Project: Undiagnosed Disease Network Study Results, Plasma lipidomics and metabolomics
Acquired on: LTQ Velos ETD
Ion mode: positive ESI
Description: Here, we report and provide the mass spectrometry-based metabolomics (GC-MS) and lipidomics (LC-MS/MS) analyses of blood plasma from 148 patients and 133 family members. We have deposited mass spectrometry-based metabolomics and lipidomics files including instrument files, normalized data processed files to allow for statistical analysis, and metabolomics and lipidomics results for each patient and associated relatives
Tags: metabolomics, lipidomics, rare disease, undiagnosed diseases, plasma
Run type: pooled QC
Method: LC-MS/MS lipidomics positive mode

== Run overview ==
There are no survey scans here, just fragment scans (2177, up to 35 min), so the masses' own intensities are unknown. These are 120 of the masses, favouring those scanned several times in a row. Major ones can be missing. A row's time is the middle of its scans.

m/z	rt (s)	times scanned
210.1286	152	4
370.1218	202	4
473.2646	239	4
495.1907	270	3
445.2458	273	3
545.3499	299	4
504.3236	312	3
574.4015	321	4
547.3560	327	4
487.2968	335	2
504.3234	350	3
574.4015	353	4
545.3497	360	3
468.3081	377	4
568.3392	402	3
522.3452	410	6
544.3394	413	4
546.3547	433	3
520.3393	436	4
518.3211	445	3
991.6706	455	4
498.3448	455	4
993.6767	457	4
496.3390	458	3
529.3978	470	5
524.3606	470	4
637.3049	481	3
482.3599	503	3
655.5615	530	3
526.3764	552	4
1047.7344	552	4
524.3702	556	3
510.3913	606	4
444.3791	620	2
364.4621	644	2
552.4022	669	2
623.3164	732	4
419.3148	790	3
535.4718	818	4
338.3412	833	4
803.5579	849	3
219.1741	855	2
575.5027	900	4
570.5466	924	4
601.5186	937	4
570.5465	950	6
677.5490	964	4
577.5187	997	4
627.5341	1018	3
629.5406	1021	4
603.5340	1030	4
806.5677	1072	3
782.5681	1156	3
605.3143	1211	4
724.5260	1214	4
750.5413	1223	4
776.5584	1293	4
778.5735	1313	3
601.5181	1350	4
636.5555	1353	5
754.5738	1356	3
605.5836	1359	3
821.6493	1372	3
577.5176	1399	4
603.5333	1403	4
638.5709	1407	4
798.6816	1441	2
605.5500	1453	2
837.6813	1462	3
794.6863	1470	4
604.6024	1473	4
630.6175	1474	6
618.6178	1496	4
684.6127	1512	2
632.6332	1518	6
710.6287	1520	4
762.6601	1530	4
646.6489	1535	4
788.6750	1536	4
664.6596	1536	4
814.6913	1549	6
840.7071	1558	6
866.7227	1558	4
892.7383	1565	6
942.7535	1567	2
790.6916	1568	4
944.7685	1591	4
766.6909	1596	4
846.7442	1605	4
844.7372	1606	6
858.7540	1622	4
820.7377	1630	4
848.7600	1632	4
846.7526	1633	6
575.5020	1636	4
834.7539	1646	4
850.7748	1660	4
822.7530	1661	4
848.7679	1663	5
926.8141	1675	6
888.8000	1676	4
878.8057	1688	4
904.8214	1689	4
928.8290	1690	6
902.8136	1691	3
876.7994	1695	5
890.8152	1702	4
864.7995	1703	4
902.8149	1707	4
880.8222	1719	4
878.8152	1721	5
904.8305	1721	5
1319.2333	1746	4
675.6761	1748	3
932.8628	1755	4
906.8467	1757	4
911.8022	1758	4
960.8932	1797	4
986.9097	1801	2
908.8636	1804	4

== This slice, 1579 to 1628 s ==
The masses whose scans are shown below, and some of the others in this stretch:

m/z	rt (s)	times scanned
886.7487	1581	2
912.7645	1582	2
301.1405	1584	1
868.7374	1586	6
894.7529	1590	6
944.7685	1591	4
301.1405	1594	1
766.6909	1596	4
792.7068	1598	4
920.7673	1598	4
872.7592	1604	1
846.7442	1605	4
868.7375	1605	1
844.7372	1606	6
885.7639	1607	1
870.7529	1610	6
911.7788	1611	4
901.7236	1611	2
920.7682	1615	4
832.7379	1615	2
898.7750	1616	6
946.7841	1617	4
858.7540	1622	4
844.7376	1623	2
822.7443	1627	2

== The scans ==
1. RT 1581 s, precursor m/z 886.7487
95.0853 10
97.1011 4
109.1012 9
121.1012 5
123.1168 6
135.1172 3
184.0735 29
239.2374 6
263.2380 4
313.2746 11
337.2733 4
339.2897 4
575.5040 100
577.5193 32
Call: Likely formula C55H96O7 ([M+NH4]+, ion C55H100NO7+). Confidence 0.88. Likely class: Glycerolipids.
Annotated peaks:
577.5193 = C37H69O4+
575.5040 = C37H67O4+
339.2897 = C21H39O3+
337.2733 = C21H37O3+
313.2746 = C19H37O3+
263.2380 = C18H31O+
239.2374 = C16H31O+
123.1168 = C9H15+
121.1012 = C9H13+
109.1012 = C8H13+
95.0853 = C7H11+

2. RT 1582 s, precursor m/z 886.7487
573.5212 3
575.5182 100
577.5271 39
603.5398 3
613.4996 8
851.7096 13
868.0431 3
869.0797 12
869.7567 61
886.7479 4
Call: Best ion formula, uncertain: C55H100NO7+. A better scan would help confirm this. Some main peaks are unassigned, so the spectrum may be mixed.

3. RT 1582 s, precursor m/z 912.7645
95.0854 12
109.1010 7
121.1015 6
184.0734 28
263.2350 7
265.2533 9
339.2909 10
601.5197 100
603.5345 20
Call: Best ion formula, uncertain: C57H102NO7+.
Annotated peaks:
603.5345 = C39H71O4+
601.5197 = C39H69O4+
339.2909 = C21H39O3+
265.2533 = C18H33O+
121.1015 = C9H13+
109.1010 = C8H13+
95.0854 = C7H11+

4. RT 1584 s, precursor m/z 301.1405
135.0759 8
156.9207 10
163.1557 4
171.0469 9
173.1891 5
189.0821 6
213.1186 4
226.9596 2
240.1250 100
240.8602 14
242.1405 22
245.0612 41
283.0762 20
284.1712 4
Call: Best ion formula, uncertain: C16H22NaO4+. A better scan would help confirm this. Some main peaks are unassigned, so the spectrum may be mixed.

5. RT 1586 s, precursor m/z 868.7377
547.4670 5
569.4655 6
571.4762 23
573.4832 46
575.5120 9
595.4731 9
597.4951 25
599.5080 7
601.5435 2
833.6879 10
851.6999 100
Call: Composition C55H98NO6+; not identified further.

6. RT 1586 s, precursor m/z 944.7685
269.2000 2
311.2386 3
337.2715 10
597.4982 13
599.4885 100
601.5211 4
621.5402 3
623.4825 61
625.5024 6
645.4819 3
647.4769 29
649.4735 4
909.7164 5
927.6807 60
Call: Composition C61H102NO6+; not identified further. Some main peaks are unassigned, so the spectrum may be mixed.

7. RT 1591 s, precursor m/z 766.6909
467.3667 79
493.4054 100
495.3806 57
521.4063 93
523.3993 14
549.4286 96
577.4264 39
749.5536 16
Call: Best ion formula, uncertain: C47H92NO6+. Some main peaks are unassigned, so the spectrum may be mixed.

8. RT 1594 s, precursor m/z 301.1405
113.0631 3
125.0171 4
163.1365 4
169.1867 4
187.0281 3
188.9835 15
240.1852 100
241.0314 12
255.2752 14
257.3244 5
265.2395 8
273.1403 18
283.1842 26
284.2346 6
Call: Best ion formula, uncertain: C16H22NaO4+. A better scan would help confirm this. Some main peaks are unassigned, so the spectrum may be mixed.

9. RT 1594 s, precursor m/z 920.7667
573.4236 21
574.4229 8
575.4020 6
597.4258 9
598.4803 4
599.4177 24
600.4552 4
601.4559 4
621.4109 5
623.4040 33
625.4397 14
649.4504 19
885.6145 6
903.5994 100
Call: Composition C59H102NO6+; not identified further. A better scan would help confirm this. Some main peaks are unassigned, so the spectrum may be mixed.

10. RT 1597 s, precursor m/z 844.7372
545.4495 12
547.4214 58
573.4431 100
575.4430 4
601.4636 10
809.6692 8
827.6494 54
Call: Composition C53H98NO6+; not identified further. A better scan would help confirm this.

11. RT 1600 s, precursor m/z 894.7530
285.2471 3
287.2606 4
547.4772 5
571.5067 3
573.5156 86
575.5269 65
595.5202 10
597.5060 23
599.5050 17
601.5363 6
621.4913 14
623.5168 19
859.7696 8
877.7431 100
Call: Composition C57H100NO6+; not identified further.

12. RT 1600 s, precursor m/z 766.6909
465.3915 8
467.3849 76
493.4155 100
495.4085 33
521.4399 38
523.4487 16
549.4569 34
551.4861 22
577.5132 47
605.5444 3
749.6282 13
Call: Composition C47H92NO6+; not identified further. A better scan would help confirm this.

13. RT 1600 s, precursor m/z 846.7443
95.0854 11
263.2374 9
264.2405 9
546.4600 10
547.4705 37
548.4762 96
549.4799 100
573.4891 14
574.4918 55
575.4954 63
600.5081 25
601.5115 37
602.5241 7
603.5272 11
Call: Composition C53H98NO6+; not identified further. The selected precursor is its M+2 isotope peak.

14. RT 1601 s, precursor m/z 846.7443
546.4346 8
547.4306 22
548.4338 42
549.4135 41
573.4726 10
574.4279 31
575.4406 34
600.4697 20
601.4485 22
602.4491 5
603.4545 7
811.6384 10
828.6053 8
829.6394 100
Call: Composition C53H98NO6+; not identified further. The selected precursor is its M+2 isotope peak.

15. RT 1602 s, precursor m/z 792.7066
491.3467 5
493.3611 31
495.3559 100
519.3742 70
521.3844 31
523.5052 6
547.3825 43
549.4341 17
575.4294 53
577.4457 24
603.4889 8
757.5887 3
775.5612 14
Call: Best ion formula, uncertain: C49H94NO6+. Some main peaks are unassigned, so the spectrum may be mixed.

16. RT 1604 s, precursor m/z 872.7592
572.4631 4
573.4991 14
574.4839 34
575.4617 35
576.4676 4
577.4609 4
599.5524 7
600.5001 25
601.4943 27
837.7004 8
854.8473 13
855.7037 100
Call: Composition C55H100NO6+; not identified further. The selected precursor is its M+2 isotope peak.

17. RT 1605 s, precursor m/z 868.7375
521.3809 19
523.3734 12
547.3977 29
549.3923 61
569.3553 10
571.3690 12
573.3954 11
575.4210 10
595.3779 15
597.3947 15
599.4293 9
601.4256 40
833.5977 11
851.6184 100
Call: Best ion formula, uncertain: C55H98NO6+. Some main peaks are unassigned, so the spectrum may be mixed.

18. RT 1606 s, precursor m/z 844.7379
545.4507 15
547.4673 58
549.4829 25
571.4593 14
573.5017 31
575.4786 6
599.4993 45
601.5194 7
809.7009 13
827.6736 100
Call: Composition C53H98NO6+; not identified further.

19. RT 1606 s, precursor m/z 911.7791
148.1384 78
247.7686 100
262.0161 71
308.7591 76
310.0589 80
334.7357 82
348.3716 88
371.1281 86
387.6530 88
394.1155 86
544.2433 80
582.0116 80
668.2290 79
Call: Best ion formula, uncertain: C57H103N2O6+. Another ion of the same compound would help confirm this.

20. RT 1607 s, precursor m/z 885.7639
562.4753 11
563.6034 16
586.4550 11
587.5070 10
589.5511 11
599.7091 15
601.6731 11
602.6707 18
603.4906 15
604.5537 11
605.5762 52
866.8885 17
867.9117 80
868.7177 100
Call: Best ion formula, uncertain: C55H101N2O6+. Another ion of the same compound would help confirm this.

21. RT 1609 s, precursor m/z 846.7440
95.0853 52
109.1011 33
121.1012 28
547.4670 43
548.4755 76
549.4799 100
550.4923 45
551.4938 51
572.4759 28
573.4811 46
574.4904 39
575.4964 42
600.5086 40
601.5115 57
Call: Composition C53H98NO6+; not identified further. The selected precursor is its M+2 isotope peak.

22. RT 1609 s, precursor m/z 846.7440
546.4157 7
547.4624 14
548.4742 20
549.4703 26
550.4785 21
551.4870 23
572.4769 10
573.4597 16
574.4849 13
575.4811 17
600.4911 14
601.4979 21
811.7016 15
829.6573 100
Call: Composition C53H98NO6+; not identified further. The selected precursor is its M+2 isotope peak.

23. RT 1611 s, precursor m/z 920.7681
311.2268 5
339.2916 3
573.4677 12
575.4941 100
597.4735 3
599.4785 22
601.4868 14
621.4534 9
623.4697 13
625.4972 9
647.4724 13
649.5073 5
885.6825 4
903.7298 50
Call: Best ion formula, uncertain: C59H102NO6+.

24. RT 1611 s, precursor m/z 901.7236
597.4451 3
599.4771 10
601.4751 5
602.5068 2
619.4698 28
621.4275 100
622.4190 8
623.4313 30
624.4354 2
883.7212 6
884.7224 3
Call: Best ion formula, uncertain: C57H98NaO6+. A better scan would help confirm this.

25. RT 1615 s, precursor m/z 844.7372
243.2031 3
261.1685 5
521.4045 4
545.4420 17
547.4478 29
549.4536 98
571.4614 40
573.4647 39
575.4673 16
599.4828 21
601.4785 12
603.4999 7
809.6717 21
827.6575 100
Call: Best ion formula, uncertain: C53H98NO6+. Some main peaks are unassigned, so the spectrum may be mixed.

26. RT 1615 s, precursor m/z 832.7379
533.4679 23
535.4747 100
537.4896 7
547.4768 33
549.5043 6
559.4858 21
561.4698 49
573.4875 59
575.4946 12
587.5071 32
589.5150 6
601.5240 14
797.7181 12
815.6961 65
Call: Composition C52H98NO6+; not identified further.

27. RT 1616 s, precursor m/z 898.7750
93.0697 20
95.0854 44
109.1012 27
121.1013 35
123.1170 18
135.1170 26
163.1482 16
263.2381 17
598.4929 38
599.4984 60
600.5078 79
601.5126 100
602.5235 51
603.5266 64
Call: Composition C57H102NO6+; not identified further. The selected precursor is its M+2 isotope peak.

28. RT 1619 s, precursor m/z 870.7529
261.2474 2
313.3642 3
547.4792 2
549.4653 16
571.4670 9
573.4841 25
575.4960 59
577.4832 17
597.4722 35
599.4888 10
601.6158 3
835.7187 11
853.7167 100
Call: Best ion formula, uncertain: C55H100NO6+.

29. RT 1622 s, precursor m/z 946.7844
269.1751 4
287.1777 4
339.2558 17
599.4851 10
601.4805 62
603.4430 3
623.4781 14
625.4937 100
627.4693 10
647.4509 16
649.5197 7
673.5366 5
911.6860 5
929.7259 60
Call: Best ion formula, uncertain: C61H104NO6+. A better scan would help confirm this. Some main peaks are unassigned, so the spectrum may be mixed.

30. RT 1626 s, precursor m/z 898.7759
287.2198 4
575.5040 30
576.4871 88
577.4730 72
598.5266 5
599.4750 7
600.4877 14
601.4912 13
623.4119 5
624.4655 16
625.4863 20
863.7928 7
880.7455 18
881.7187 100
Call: Composition C57H102NO6+; not identified further. The selected precursor is its M+2 isotope peak.

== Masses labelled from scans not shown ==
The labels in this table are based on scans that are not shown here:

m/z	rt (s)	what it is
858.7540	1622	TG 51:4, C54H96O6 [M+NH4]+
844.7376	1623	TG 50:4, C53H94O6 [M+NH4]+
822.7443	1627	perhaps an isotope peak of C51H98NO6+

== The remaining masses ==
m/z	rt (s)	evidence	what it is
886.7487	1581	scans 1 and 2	probably C55H96O7 [M+NH4]+
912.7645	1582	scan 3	tentatively C57H102NO7+
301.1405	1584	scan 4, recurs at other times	tentatively C16H22NaO4+ (the spectrum may be mixed) (perhaps background, or a peak's tail)
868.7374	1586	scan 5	probably C55H98NO6+
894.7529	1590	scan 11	probably C57H100NO6+
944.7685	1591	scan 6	probably C61H102NO6+ (the spectrum may be mixed)
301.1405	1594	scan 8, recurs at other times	tentatively C16H22NaO4+ (the spectrum may be mixed) (perhaps background, or a peak's tail)
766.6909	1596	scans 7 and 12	tentatively C47H92NO6+ (the spectrum may be mixed)
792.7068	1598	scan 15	tentatively C49H94NO6+ (the spectrum may be mixed)
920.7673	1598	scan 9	probably C59H102NO6+ (the spectrum may be mixed)
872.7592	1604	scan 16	perhaps an isotope peak of C55H100NO6+
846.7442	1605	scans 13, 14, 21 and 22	perhaps an isotope peak of C53H98NO6+
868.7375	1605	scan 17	tentatively C55H98NO6+ (the spectrum may be mixed)
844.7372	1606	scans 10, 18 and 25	probably C53H98NO6+
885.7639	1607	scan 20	tentatively C55H101N2O6+
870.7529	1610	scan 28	tentatively C55H100NO6+
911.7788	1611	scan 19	tentatively C57H103N2O6+
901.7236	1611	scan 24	tentatively C57H98NaO6+
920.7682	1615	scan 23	tentatively C59H102NO6+
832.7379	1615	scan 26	probably C52H98NO6+
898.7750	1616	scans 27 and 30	perhaps an isotope peak of C57H102NO6+
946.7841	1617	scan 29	tentatively C61H104NO6+ (the spectrum may be mixed)